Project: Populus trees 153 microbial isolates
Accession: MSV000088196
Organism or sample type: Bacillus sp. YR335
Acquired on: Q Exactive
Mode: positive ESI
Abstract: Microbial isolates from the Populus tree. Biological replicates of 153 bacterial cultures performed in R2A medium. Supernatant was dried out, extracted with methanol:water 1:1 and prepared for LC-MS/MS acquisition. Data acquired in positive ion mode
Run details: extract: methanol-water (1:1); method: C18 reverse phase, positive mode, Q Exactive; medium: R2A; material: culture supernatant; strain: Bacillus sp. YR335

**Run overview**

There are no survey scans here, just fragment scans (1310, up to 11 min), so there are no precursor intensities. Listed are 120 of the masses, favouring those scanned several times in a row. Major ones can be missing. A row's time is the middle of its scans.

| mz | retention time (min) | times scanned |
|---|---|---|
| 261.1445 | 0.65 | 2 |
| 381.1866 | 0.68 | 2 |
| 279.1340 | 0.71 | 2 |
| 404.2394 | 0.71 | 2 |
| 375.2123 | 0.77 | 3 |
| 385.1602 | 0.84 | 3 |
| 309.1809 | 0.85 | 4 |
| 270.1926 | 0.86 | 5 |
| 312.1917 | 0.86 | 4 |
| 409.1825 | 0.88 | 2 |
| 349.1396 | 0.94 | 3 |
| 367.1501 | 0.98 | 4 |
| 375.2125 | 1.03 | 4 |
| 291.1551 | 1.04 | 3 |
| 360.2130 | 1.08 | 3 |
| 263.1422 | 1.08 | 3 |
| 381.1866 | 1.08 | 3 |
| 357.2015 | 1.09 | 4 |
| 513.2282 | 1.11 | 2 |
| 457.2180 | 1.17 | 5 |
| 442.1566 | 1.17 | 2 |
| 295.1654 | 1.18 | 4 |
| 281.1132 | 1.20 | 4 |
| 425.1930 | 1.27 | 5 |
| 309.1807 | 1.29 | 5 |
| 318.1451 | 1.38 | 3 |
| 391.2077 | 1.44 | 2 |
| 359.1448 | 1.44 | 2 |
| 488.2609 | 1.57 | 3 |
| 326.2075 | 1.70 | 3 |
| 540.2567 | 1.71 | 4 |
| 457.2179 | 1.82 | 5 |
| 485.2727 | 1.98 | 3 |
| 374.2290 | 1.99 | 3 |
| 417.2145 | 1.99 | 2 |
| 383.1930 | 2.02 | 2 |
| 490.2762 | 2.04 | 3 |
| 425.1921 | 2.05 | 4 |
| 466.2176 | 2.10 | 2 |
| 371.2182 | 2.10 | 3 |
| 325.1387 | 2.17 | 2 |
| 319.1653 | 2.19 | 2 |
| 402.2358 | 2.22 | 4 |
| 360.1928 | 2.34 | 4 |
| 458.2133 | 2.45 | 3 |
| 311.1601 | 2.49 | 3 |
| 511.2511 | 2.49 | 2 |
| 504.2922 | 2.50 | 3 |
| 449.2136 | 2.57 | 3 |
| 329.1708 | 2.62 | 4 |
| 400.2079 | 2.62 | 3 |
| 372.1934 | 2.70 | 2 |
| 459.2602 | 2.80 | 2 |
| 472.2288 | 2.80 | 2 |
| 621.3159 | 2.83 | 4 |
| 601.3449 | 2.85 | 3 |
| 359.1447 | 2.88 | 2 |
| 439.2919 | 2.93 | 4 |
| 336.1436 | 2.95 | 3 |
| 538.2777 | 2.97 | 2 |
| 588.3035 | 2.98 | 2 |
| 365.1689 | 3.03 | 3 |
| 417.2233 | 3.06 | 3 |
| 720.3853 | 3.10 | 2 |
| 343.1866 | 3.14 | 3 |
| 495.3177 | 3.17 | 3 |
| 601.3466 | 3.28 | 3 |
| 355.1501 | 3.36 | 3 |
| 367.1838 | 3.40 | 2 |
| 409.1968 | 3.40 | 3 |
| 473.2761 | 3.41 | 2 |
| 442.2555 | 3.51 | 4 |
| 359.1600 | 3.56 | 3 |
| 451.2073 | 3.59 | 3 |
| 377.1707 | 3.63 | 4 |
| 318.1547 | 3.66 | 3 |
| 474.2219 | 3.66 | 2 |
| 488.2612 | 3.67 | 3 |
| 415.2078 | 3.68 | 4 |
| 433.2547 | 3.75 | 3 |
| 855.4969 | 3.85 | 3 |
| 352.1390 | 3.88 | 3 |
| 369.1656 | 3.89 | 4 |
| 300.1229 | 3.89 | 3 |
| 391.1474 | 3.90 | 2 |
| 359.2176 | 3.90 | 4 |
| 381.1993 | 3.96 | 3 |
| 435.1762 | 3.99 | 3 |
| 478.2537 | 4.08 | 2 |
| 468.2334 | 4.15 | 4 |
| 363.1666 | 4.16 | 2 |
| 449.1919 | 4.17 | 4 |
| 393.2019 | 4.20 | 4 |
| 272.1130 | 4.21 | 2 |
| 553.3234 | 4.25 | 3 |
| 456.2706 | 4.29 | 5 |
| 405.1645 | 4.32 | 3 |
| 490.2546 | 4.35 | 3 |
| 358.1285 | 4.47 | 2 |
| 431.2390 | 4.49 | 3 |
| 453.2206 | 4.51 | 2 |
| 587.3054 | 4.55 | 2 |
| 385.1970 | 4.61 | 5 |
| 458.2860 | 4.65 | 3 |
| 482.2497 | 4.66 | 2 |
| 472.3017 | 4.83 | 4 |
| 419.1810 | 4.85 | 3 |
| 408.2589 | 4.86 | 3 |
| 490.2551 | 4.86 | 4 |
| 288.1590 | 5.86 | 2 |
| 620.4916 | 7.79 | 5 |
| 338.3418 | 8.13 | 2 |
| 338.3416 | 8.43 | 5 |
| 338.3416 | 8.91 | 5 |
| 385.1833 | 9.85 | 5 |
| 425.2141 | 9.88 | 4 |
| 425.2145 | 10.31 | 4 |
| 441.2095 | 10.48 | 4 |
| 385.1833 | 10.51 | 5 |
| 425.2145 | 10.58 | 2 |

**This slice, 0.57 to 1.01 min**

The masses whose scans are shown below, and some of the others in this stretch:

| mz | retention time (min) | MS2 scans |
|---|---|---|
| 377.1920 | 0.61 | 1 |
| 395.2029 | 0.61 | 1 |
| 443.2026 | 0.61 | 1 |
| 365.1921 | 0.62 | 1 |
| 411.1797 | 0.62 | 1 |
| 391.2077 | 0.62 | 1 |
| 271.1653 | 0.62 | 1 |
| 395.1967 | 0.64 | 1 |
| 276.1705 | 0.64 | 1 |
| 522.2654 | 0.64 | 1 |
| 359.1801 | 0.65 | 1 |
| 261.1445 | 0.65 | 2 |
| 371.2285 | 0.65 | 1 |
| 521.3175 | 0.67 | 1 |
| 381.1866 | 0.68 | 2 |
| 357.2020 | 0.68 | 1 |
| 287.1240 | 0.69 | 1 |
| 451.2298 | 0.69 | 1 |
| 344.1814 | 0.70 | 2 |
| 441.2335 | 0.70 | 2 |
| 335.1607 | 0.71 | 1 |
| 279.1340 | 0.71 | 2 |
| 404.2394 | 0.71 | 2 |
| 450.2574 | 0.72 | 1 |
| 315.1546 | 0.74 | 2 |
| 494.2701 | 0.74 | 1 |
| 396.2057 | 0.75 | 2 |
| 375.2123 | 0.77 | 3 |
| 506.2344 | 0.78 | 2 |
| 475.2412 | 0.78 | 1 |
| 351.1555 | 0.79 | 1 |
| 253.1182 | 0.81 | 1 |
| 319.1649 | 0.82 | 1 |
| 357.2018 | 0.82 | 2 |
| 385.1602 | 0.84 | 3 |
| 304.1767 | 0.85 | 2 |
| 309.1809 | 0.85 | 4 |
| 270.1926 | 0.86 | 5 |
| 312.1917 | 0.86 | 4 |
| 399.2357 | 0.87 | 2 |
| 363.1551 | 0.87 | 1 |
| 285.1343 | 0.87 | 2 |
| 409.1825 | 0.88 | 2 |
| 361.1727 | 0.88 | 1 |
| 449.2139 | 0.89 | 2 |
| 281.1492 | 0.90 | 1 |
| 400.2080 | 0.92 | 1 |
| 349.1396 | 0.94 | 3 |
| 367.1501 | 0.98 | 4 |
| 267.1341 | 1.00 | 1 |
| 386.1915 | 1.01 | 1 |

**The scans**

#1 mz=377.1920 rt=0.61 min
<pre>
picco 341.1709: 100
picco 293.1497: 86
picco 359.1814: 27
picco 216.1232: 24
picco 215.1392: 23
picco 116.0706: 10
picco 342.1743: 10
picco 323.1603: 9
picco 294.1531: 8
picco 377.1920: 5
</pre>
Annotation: Ion C16H29N2O8+, likely [M+H]+ of C16H28N2O8; structure open. Confidence 0.87. Likely class: Carboxylic acids and derivatives.
Candidates for C16H28N2O8 [M+H]+, with the chance of each: CC(C)C(NCC(=O)C(O)C(O)C(O)CO)C(=O)N1CCCC1C(=O)O (in silico): 12%; not listed: 88%
Fragment ions: 116.0706: C5H10NO2+; 215.1392: C10H19N2O3+ (C6H10O5 lost); 216.1232: C10H18NO4+ (C6H11NO4 lost); 293.1497: C15H21N2O4+; 323.1603: C16H23N2O5+ (3 H2O lost); 341.1709: C16H25N2O6+ (2 H2O lost); 359.1814: C16H27N2O7+ (H2O lost); 377.1920: C16H29N2O8+ precursor

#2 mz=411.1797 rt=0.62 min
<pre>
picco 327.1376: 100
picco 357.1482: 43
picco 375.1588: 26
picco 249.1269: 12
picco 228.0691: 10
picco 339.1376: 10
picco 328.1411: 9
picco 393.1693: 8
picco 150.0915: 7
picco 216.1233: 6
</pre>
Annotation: Tentative composition C16H31N2O8S+. Confidence 0.67.
Fragment ions: 150.0915: C9H12NO+; 216.1233: C10H18NO4+ (C6H13NO4S lost); 249.1269: C10H21N2O3S+ (C6H10O5 lost); 327.1376: C15H23N2O4S+; 339.1376: C16H23N2O4S+; 357.1482: C16H25N2O5S+ (3 H2O lost); 375.1588: C16H27N2O6S+ (2 H2O lost); 393.1693: C16H29N2O7S+ (H2O lost)

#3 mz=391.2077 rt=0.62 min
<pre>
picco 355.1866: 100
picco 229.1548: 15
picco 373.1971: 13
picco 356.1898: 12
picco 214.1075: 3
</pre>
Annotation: Ion C17H31N2O8+, likely [M+H]+ of C17H30N2O8; structure open. Confidence 0.98.
Candidates for C17H30N2O8 [M+H]+, with the chance of each: CC(C)CC(NC(=O)C1CCCN1CC(=O)C(O)C(O)C(O)CO)C(=O)O (in silico): 11%; CCC(C)C(NC(=O)C1CCCN1CC(=O)C(O)C(O)C(O)CO)C(=O)O (in silico): 3%; not listed: 86%
Fragment ions: 229.1548: C11H21N2O3+ (C6H10O5 lost); 355.1866: C17H27N2O6+ (2 H2O lost); 373.1971: C17H29N2O7+ (H2O lost)

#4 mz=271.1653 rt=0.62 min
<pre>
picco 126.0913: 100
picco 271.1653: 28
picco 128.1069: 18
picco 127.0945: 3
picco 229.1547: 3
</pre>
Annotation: Ion C13H23N2O4+, likely [M+H]+ of C13H22N2O4; structure open. Confidence 0.95. Likely class: Carboxylic acids and derivatives.
Fragment ions: 126.0913: C7H12NO+ (C6H11NO3 lost); 128.1069: C7H14NO+ (C6H9NO3 lost); 271.1653: C13H23N2O4+ precursor

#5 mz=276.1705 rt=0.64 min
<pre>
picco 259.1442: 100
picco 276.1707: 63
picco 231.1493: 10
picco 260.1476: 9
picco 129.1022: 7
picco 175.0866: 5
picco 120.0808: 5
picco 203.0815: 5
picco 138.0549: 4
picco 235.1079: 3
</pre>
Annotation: Ion C15H22N3O2+, likely [M+H]+ of C15H21N3O2; structure open. Confidence 0.72. Likely class: Carboxylic acids and derivatives.
Candidates for C15H21N3O2 [M+H]+, with the chance of each: 3-(4-aminobutyl)-6-benzylpiperazine-2,5-dione, NCCCCC1NC(=O)C(Cc2ccccc2)NC1=O: 39%; not listed: 61%
Fragment ions: 175.0866: C10H11N2O+ (C5H11NO lost); 203.0815: C11H11N2O2+ (C4H11N lost); 231.1493: C14H19N2O+ (CH3NO lost); 259.1442: C15H19N2O2+ (NH3 lost); 276.1707: C15H22N3O2+ precursor

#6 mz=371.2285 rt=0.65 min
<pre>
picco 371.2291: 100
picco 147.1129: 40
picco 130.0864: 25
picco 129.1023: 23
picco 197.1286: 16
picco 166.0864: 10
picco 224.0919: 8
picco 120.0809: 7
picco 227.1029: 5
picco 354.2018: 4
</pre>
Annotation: Ion C17H31N4O5+, likely [M+H]+ of C17H30N4O5; structure open. Confidence 0.91.
Candidates for C17H30N4O5 [M+H]+, with the chance of each: Pyroglutamylisoleucyllysine, CCC(C)C(NC(=O)C1CCC(=O)N1)C(=O)NC(CCCCN)C(=O)O: 24%; PyroGlu-Leu-Lys, CC(C)CC(NC(=O)C1CCC(=O)N1)C(=O)NC(CCCCN)C(=O)O: 18%; not listed: 58%
Fragment ions: 130.0864: C6H12NO2+; 147.1129: C6H15N2O2+; 166.0864: C9H12NO2+; 197.1286: C10H17N2O2+ (C7H14N2O3 lost); 224.0919: C11H14NO4+ (C6H17N3O lost); 227.1029: C10H15N2O4+ (C7H16N2O lost); 354.2018: C17H28N3O5+ (NH3 lost); 371.2291: C17H31N4O5+ precursor

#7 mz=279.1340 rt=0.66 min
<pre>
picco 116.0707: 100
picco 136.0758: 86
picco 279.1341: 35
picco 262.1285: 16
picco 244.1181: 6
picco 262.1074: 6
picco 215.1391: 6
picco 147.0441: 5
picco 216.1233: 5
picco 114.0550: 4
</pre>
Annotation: Ion C14H19N2O4+, likely [M+H]+ of C14H18N2O4; structure open. Confidence 1.00.
Candidates for C14H18N2O4 [M+H]+, with the chance of each: tyrosyl-proline, NC(Cc1ccc(O)cc1)C(=O)N1CCCC1C(=O)O: 11%; not listed: 89%
Fragment ions: 114.0550: C5H8NO2+ (C9H11NO2 lost); 116.0707: C5H10NO2+ (C9H9NO2 lost); 136.0758: C8H10NO+ (C6H9NO3 lost); 147.0441: C9H7O2+ (C5H12N2O2 lost); 262.1074: C14H16NO4+ (NH3 lost); 279.1341: C14H19N2O4+ precursor

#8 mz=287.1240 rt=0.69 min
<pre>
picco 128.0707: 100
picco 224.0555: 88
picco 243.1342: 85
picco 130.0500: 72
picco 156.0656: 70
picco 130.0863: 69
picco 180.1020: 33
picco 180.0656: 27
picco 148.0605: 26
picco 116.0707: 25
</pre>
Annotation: The ion is C12H19N2O6+. Confidence 0.99.
Fragment ions: 116.0707: C5H10NO2+ (C7H9NO4 lost); 128.0707: C6H10NO2+ (C6H9NO4 lost); 130.0500: C5H8NO3+ (C7H11NO3 lost); 130.0863: C6H12NO2+ (C6H7NO4 lost); 148.0605: C5H10NO4+ (C7H9NO2 lost); 156.0656: C7H10NO3+ (C5H9NO3 lost); 180.0656: C9H10NO3+ (C3H9NO3 lost); 180.1020: C10H14NO2+ (C2H5NO4 lost); 224.0555: C10H10NO5+; 243.1342: C11H19N2O4+ (CO2 lost)

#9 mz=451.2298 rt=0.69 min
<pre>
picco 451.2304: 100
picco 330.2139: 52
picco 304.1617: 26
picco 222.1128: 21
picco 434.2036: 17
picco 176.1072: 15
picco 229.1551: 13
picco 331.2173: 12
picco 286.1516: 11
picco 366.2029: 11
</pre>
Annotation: Ion C20H31N6O6+, likely [M+H]+ of C20H30N6O6; structure open. Confidence 0.96.
Candidates for C20H30N6O6 [M+H]+, with the chance of each: Arg-Glu-Phe, NC(N)=NCCCC(N)C(=O)NC(CCC(=O)O)C(=O)NC(Cc1ccccc1)C(=O)O: 49%; not listed: 51%
Fragment ions: 176.1072: C11H14NO+; 222.1128: C12H16NO3+; 229.1551: C11H21N2O3+; 286.1516: C11H20N5O4+ (C9H11NO2 lost); 304.1617: C11H22N5O5+ (C9H9NO lost); 330.2139: C14H28N5O4+ (C6H3NO2 lost); 366.2029: C18H28N3O5+ (C2H3N3O lost); 434.2036: C20H28N5O6+ (NH3 lost); 451.2304: C20H31N6O6+ precursor

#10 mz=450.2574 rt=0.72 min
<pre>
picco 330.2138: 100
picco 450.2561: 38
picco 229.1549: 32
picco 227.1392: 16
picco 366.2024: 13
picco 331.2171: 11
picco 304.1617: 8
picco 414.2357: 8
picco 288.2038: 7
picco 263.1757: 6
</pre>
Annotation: No formula scored well. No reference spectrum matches.

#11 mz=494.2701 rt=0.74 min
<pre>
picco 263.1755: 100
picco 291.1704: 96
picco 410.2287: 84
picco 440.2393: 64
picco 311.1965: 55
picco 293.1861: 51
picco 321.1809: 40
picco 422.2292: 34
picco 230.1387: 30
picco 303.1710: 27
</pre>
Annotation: Neutral losses: 3 H2O to 440.2393. No formula scored well. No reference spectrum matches.

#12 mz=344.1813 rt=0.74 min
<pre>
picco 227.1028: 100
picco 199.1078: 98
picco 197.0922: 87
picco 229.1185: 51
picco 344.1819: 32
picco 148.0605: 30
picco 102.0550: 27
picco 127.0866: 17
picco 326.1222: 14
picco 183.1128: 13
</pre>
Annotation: Ion C15H26N3O6+, likely [M+H]+ of C15H25N3O6; structure open. Confidence 0.97.
Candidates for C15H25N3O6 [M+H]+, with the chance of each: Pro-Glu-Val, CC(C)C(NC(=O)C(CCC(=O)O)NC(=O)C1CCCN1)C(=O)O: 43%; not listed: 57%
Fragment ions: 102.0550: C4H8NO2+; 127.0866: C6H11N2O+; 148.0605: C5H10NO4+ (C10H16N2O2 lost); 183.1128: C9H15N2O2+ (C6H11NO4 lost); 197.0922: C9H13N2O3+ (C6H13NO3 lost); 199.1078: C9H15N2O3+ (C6H11NO3 lost); 227.1028: C10H15N2O4+ (C5H11NO2 lost); 229.1185: C10H17N2O4+ (C5H9NO2 lost); 344.1819: C15H26N3O6+ precursor

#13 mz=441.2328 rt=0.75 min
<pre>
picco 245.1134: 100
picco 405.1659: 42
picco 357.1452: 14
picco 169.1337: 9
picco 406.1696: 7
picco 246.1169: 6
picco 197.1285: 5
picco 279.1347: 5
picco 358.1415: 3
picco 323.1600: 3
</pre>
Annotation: Ion C20H33N4O7+, likely [M+H]+ of C20H32N4O7; structure open. Confidence 0.96.
Candidates for C20H32N4O7 [M+H]+, with the chance of each: CC(C)C(NC(=O)C1CCCN1)C(=O)N1CCCC1C(=O)NC(CCC(=O)O)C(=O)O (in silico): 14%; not listed: 86%
Fragment ions: 169.1337: C9H17N2O+; 197.1285: C10H17N2O2+; 245.1134: C10H17N2O5+ (C10H16N2O2 lost); 279.1347: C14H19N2O4+ (C6H14N2O3 lost)

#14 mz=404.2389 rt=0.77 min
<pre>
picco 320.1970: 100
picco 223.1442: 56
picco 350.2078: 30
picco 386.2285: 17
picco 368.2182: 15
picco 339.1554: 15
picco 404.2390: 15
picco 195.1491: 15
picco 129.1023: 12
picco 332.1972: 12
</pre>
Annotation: Ion C18H34N3O7+, likely [M+H]+ of C18H33N3O7; structure open. Confidence 0.79.
Fragment ions: 195.1491: C11H19N2O+; 223.1442: C12H19N2O2+ (C6H15NO5 lost); 320.1970: C17H26N3O3+; 332.1972: C18H26N3O3+; 350.2078: C18H28N3O4+ (3 H2O lost); 368.2182: C18H30N3O5+ (2 H2O lost); 386.2285: C18H32N3O6+ (H2O lost); 404.2390: C18H34N3O7+ precursor

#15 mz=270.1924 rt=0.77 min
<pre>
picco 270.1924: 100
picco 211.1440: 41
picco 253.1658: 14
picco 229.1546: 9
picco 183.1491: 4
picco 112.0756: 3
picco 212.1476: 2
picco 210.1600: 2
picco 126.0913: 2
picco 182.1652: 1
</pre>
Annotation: Ion C12H24N5O2+, likely [M+H]+ of C12H23N5O2; structure open. Confidence 0.99.
Candidates for C12H23N5O2 [M+H]+, with the chance of each: cyclo(L-Leu-Arg), CC(C)CC1NC(=O)C(CCCNC(=N)N)NC1=O: 42%; CCC(C)C1NC(=O)C(CCCNC(=N)N)NC1=O (in silico): 4%; not listed: 54%
Fragment ions: 112.0756: C6H10NO+ (C6H14N4O lost); 126.0913: C7H12NO+ (C5H12N4O lost); 183.1491: C10H19N2O+ (C2H5N3O lost); 210.1600: C11H20N3O+ (CH4N2O lost); 211.1440: C11H19N2O2+ (CH5N3 lost); 253.1658: C12H21N4O2+ (NH3 lost); 270.1924: C12H24N5O2+ precursor

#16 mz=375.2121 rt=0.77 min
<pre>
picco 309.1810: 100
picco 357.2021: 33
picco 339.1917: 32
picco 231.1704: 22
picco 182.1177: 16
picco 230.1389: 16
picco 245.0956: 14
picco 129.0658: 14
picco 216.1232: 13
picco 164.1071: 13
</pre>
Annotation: Ion C17H31N2O7+, likely [M+H]+ of C17H30N2O7; structure open. Confidence 0.77.
Fragment ions: 129.0658: C5H9N2O2+; 164.1071: C10H14NO+; 182.1177: C10H16NO2+ (C7H15NO5 lost); 216.1232: C10H18NO4+ (C7H13NO3 lost); 230.1389: C11H20NO4+ (C6H11NO3 lost); 231.1704: C11H23N2O3+ (C6H8O4 lost); 309.1810: C16H25N2O4+; 339.1917: C17H27N2O5+ (2 H2O lost); 357.2021: C17H29N2O6+ (H2O lost)

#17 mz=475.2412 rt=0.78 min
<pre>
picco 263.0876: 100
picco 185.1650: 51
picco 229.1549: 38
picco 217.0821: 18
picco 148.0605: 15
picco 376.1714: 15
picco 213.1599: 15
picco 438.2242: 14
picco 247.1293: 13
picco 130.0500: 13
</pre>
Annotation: Ion C20H35N4O9+, likely [M+H]+ of C20H34N4O9; structure open. Confidence 0.97.
Fragment ions: 130.0500: C5H8NO3+; 148.0605: C5H10NO4+; 185.1650: C10H21N2O+; 213.1599: C11H21N2O2+; 217.0821: C8H13N2O5+; 229.1549: C11H21N2O3+; 247.1293: C10H19N2O5+; 263.0876: C9H15N2O7+; 376.1714: C15H26N3O8+ (C5H9NO lost)

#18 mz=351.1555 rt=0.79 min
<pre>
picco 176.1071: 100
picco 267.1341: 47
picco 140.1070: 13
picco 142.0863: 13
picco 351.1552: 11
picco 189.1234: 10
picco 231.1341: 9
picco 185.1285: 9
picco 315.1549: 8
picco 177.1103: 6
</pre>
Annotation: Ion C17H23N2O6+, likely [M+H]+ of C17H22N2O6; structure open. Confidence 0.91.
Fragment ions: 140.1070: C8H14NO+; 142.0863: C7H12NO2+; 176.1071: C11H14NO+ (C6H9NO5 lost); 185.1285: C9H17N2O2+ (C8H6O4 lost); 189.1234: C8H17N2O3+ (C9H6O3 lost); 231.1341: C10H19N2O4+ (C7H4O2 lost); 267.1341: C13H19N2O4+ (C4H4O2 lost); 351.1552: C17H23N2O6+ precursor

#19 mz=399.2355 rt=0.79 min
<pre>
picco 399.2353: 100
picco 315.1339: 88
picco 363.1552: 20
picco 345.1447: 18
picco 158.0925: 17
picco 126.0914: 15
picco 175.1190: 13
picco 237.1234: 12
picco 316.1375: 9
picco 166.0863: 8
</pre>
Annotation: The ion is C17H31N6O5+. A better scan would help confirm this.

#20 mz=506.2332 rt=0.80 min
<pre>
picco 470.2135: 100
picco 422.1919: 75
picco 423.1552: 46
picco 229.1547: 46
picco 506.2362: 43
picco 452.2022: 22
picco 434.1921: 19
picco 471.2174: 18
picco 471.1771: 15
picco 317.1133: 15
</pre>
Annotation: Ion C21H36N3O11+, likely [M+H]+ of C21H35N3O11; structure open. Confidence 0.87.
Fragment ions: 229.1547: C11H21N2O3+; 422.1919: C20H28N3O7+; 434.1921: C21H28N3O7+; 452.2022: C21H30N3O8+ (3 H2O lost); 470.2135: C21H32N3O9+ (2 H2O lost); 506.2362: C21H36N3O11+ precursor

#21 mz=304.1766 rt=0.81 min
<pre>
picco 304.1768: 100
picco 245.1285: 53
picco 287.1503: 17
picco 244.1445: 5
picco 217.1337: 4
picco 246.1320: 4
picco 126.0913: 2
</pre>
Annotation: Tentatively N=C(N)NCCCC1NC(=O)C(Cc2ccccc2)NC1=O or a related isomer (C15H21N5O2, [M+H]+). Confidence 0.65.
Fragment ions: 217.1337: C13H17N2O+ (C2H5N3O lost); 244.1445: C14H18N3O+ (CH4N2O lost); 245.1285: C14H17N2O2+ (CH5N3 lost); 287.1503: C15H19N4O2+ (NH3 lost); 304.1768: C15H22N5O2+ precursor

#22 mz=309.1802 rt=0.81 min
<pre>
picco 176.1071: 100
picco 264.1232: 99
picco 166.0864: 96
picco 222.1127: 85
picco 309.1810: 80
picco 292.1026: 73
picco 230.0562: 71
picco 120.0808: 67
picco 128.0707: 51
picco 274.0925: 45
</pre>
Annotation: Tentative composition C16H25N2O4+. A better scan would help confirm this. Confidence 0.60.
Fragment ions: 128.0707: C6H10NO2+ (C10H15NO2 lost); 166.0864: C9H12NO2+ (C7H13NO2 lost); 176.1071: C11H14NO+ (C5H11NO3 lost); 222.1127: C12H16NO3+ (C4H9NO lost); 264.1232: C14H18NO4+ (C2H7N lost); 309.1810: C16H25N2O4+ precursor

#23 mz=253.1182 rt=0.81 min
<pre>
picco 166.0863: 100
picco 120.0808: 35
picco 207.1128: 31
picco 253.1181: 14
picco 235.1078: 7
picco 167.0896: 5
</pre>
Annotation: [M+H]+ of C12H16N2O4. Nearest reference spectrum Ser-phe, NC(CO)C(=O)NC(Cc1ccccc1)C(=O)O; the fit is partial, so an isomer is as likely.
Fragment ions: 166.0863: C9H12NO2+ (C3H5NO2 lost); 207.1128: C11H15N2O2+ (CH2O2 lost); 235.1078: C12H15N2O3+ (H2O lost); 253.1181: C12H17N2O4+ precursor

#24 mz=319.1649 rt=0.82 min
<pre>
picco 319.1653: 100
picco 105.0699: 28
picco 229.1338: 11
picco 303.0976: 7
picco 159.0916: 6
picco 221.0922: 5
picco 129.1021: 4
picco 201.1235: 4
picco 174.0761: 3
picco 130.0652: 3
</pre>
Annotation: Small ions: 159.0916 C10H11N2+, 130.0652 C9H8N+, 105.0699 C8H9+. Candidate ion formulas, none certain: C17H23N2O4+ 0.31. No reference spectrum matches.

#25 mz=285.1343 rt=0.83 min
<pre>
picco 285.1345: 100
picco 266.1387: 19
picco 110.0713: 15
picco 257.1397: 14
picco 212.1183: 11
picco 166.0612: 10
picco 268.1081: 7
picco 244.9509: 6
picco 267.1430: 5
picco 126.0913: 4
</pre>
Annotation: Tentative composition C15H17N4O2+. Confidence 0.70.
Candidates for C15H16N4O2 [M+H]+, with the chance of each: CYCLO(-HIS-PHE), O=C1NC(Cc2cnc[nH]2)C(=O)NC1Cc1ccccc1: 34%; not listed: 66%
Fragment ions: 110.0713: C5H8N3+ (C10H9NO2 lost); 126.0913: C7H12NO+ (C8H5N3O lost); 166.0612: C7H8N3O2+ (C8H9N lost); 212.1183: C13H14N3+ (C2H3NO2 lost); 257.1397: C14H17N4O+ (CO lost); 268.1081: C15H14N3O2+ (NH3 lost); 285.1345: C15H17N4O2+ precursor

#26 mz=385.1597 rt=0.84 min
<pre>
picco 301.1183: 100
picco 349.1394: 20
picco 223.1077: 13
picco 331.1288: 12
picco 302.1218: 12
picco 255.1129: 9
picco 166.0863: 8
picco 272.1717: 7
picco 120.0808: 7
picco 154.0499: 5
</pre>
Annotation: Ion C17H25N2O8+, likely [M+H]+ of C17H24N2O8; structure open. Confidence 0.96.
Candidates for C17H24N2O8 [M+H]+, with the chance of each: O=C(CNCC(=O)C(O)C(O)C(O)CO)NC(Cc1ccccc1)C(=O)O (in silico): 11%; not listed: 89%
Fragment ions: 154.0499: C7H8NO3+; 166.0863: C9H12NO2+; 223.1077: C11H15N2O3+ (C6H10O5 lost); 255.1129: C15H15N2O2+; 301.1183: C16H17N2O4+; 331.1288: C17H19N2O5+ (3 H2O lost); 349.1394: C17H21N2O6+ (2 H2O lost)

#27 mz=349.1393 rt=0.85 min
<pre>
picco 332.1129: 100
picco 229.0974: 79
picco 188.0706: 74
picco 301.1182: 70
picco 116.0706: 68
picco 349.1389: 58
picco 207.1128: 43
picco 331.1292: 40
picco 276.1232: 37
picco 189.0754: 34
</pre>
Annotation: The ion is C17H21N2O6+. Confidence 1.00.
Fragment ions: 116.0706: C5H10NO2+; 188.0706: C11H10NO2+ (C6H11NO4 lost); 207.1128: C11H15N2O2+ (C6H6O4 lost); 229.0974: C13H13N2O2+ (C4H8O4 lost); 276.1232: C15H18NO4+ (C2H3NO2 lost); 301.1182: C16H17N2O4+ (CH4O2 lost); 331.1292: C17H19N2O5+ (H2O lost); 332.1129: C17H18NO6+ (NH3 lost); 349.1389: C17H21N2O6+ precursor

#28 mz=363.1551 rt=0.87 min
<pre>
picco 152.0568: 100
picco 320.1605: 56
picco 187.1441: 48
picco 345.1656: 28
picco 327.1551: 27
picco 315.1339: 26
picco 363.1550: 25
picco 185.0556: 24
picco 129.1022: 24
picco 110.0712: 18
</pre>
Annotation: Tentative composition C18H23N2O6+. This ion alone may not settle the call.

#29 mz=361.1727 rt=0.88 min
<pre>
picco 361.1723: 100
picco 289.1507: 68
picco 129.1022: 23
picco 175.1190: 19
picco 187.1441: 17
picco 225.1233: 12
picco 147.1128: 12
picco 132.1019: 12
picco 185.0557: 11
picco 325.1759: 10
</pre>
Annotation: Ion C14H25N4O7+, likely [M+H]+ of C14H24N4O7; structure open. A better scan would help confirm this. Confidence 0.76.
Fragment ions: 132.1019: C6H14NO2+; 147.1128: C6H15N2O2+; 175.1190: C6H15N4O2+ (C8H10O5 lost); 185.0557: C7H9N2O4+ (C7H16N2O3 lost); 187.1441: C9H19N2O2+ (C5H6N2O5 lost); 225.1233: C11H17N2O3+ (C3H8N2O4 lost); 289.1507: C11H21N4O5+ (C3H4O2 lost); 361.1723: C14H25N4O7+ precursor

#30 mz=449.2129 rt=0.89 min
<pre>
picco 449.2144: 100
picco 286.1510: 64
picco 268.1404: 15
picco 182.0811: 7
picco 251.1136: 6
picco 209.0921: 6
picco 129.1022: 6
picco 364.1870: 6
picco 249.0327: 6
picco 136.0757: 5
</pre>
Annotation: Ion C20H29N6O6+, likely [M+H]+ of C20H28N6O6; structure open. Confidence 0.94.
Fragment ions: 136.0757: C8H10NO+; 182.0811: C9H12NO3+; 209.0921: C10H13N2O3+; 251.1136: C11H15N4O3+ (C9H14N2O3 lost); 268.1404: C11H18N5O3+ (C9H11NO3 lost); 286.1510: C11H20N5O4+ (C9H9NO2 lost); 364.1870: C18H26N3O5+ (C2H3N3O lost); 449.2144: C20H29N6O6+ precursor

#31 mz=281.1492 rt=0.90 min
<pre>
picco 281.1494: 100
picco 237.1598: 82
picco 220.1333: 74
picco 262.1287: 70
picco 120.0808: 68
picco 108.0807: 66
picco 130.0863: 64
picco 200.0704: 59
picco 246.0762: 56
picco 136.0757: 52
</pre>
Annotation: Tentative composition C14H21N2O4+. Confidence 0.52.
Fragment ions: 108.0807: C7H10N+ (C7H11NO4 lost); 130.0863: C6H12NO2+ (C8H9NO2 lost); 136.0757: C8H10NO+ (C6H11NO3 lost); 200.0704: C12H10NO2+; 220.1333: C13H18NO2+ (CH3NO2 lost); 237.1598: C13H21N2O2+ (CO2 lost); 281.1494: C14H21N2O4+ precursor

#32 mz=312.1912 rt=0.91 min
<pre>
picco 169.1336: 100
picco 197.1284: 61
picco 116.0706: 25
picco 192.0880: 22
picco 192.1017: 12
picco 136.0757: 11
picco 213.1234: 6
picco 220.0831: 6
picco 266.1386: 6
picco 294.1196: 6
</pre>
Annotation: Tentatively Pro-Val-Pro, CC(C)C(NC(=O)C1CCCN1)C(=O)N1CCCC1C(=O)O or a related isomer (C15H25N3O4, [M+H]+). Confidence 0.51.
Candidates for C15H25N3O4 [M+H]+, with the chance of each: Pro-Val-Pro, CC(C)C(NC(=O)C1CCCN1)C(=O)N1CCCC1C(=O)O: 40%; Val-pro-pro, CC(C)C(N)C(=O)N1CCCC1C(=O)N1CCCC1C(=O)O: 11%; not listed: 49%
Fragment ions: 116.0706: C5H10NO2+ (C10H16N2O2 lost); 136.0757: C8H10NO+ (C7H16N2O3 lost); 169.1336: C9H17N2O+ (C6H9NO3 lost); 192.1017: C11H14NO2+ (C4H12N2O2 lost); 197.1284: C10H17N2O2+ (C5H9NO2 lost); 213.1234: C10H17N2O3+ (C5H9NO lost); 266.1386: C14H20NO4+ (CH6N2 lost)

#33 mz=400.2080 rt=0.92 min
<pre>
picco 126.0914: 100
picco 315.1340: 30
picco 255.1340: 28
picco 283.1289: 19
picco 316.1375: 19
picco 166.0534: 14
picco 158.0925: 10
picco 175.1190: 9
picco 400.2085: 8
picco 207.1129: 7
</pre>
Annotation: Small ions: 158.0925 C6H12N3O2+, 126.0914 C7H12NO+. Candidate ion formulas, none certain: C18H30N3O7+ 0.21. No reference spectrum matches.

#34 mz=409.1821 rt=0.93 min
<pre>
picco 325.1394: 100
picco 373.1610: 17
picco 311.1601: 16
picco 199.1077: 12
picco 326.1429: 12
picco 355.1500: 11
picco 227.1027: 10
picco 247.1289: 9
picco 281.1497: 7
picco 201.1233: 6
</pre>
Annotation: Ion C16H29N2O10+, likely [M+H]+ of C16H28N2O10; structure open. Confidence 0.76.
Fragment ions: 199.1077: C9H15N2O3+; 201.1233: C9H17N2O3+; 227.1027: C10H15N2O4+ (C6H14O6 lost); 247.1289: C10H19N2O5+ (C6H10O5 lost); 281.1497: C14H21N2O4+; 311.1601: C15H23N2O5+; 325.1394: C15H21N2O6+; 355.1500: C16H23N2O7+ (3 H2O lost); 373.1610: C16H25N2O8+ (2 H2O lost)

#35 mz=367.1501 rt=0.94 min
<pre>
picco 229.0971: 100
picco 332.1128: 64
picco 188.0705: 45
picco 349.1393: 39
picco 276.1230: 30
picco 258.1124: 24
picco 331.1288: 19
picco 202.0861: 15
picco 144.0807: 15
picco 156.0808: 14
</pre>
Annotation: Likely 1-beta-D-Glucopyranosyl-L-tryptophan, NC(Cc1cn(C2OC(CO)C(O)C(O)C2O)c2ccccc12)C(=O)O or a close isomer (C17H22N2O7, [M+H]+). Confidence 0.84.
Fragment ions: 144.0807: C10H10N+; 156.0808: C11H10N+; 188.0705: C11H10NO2+ (C6H13NO5 lost); 202.0861: C12H12NO2+ (C5H11NO5 lost); 229.0971: C13H13N2O2+ (C4H10O5 lost); 258.1124: C15H16NO3+ (C2H7NO4 lost); 276.1230: C15H18NO4+ (C2H5NO3 lost); 331.1288: C17H19N2O5+ (2 H2O lost); 332.1128: C17H18NO6+ (H2O + NH3 lost); 349.1393: C17H21N2O6+ (H2O lost)

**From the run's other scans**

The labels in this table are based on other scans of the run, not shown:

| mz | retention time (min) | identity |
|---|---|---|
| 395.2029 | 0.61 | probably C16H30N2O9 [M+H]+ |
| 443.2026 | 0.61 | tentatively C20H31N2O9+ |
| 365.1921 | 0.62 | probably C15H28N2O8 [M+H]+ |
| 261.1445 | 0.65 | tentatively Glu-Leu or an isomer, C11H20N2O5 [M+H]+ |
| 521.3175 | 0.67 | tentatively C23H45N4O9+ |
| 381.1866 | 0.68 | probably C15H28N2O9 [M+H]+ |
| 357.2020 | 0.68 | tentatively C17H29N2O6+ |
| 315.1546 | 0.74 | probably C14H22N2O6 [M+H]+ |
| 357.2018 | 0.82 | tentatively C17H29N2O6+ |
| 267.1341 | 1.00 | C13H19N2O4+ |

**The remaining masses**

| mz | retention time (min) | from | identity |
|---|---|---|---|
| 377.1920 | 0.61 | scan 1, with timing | probably [M+H-H2O]+ of the molecule that gives 395.2029 (C16H30N2O9) |
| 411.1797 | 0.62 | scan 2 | tentatively C16H31N2O8S+ |
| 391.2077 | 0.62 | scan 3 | probably C17H30N2O8 [M+H]+ |
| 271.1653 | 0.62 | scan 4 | probably C13H22N2O4 [M+H]+ |
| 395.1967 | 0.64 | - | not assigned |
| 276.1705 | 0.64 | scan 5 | probably C15H21N3O2 [M+H]+ |
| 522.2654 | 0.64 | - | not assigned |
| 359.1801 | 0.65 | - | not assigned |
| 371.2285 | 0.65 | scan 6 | probably C17H30N4O5 [M+H]+ |
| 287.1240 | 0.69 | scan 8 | C12H19N2O6+ |
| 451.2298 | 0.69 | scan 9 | probably C20H30N6O6 [M+H]+ |
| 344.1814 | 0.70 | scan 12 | probably C15H25N3O6 [M+H]+ |
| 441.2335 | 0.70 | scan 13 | probably C20H32N4O7 [M+H]+ |
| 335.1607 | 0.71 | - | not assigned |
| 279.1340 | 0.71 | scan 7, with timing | probably [M+H-2H2O]+ of the molecule that gives 315.1546 (C14H22N2O6) |
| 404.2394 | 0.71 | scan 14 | probably C18H33N3O7 [M+H]+ |
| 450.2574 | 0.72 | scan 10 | not assigned |
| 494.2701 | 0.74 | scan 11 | not assigned |
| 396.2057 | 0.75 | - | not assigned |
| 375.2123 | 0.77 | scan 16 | probably C17H30N2O7 [M+H]+ |
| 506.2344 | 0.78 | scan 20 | probably C21H35N3O11 [M+H]+ |
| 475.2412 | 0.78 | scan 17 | probably C20H34N4O9 [M+H]+ |
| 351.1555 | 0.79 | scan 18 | probably C17H22N2O6 [M+H]+ |
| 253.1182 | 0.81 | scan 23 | tentatively Ser-phe or an isomer, C12H16N2O4 [M+H]+ |
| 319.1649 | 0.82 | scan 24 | not assigned |
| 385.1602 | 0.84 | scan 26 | probably C17H24N2O8 [M+H]+ |
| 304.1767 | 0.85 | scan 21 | tentatively N=C(N)NCCCC1NC(=O)C(Cc2ccccc2)NC1=O or an isomer, C15H21N5O2 [M+H]+ |
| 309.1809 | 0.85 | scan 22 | tentatively C16H25N2O4+ |
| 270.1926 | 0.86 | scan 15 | probably C12H23N5O2 [M+H]+ |
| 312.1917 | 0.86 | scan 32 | tentatively Pro-Val-Pro or an isomer, C15H25N3O4 [M+H]+ |
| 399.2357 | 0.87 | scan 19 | probably C17H31N6O5+ |
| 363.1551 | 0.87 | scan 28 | tentatively C18H23N2O6+ |
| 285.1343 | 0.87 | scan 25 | tentatively C15H17N4O2+ |
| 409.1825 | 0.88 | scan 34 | probably C16H28N2O10 [M+H]+ |
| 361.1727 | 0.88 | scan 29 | probably C14H24N4O7 [M+H]+ |
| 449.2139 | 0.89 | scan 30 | probably C20H28N6O6 [M+H]+ |
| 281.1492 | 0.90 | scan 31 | tentatively C14H21N2O4+ |
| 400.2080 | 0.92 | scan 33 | not assigned |
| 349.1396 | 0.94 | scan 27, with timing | probably [M+H-H2O]+ of the molecule that gives 367.1501 (likely 1-beta-D-Glucopyranosyl-L-tryptophan or an isomer) |
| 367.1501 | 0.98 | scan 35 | likely 1-beta-D-Glucopyranosyl-L-tryptophan or an isomer, C17H22N2O7 [M+H]+ |
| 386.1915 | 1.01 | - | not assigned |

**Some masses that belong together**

- At 0.61 min, 2 masses probably come from one molecule, C16H30N2O9: 395.2029 [M+H]+ and 377.1920 [M+H-H2O]+.
- At 0.74 min, 2 masses probably come from one molecule, C14H22N2O6: 315.1546 [M+H]+ and 279.1340 [M+H-2H2O]+.
- At 0.98 min, 2 masses probably come from one molecule, likely 1-beta-D-Glucopyranosyl-L-tryptophan or an isomer (C17H22N2O7): 367.1501 [M+H]+ and 349.1396 [M+H-H2O]+.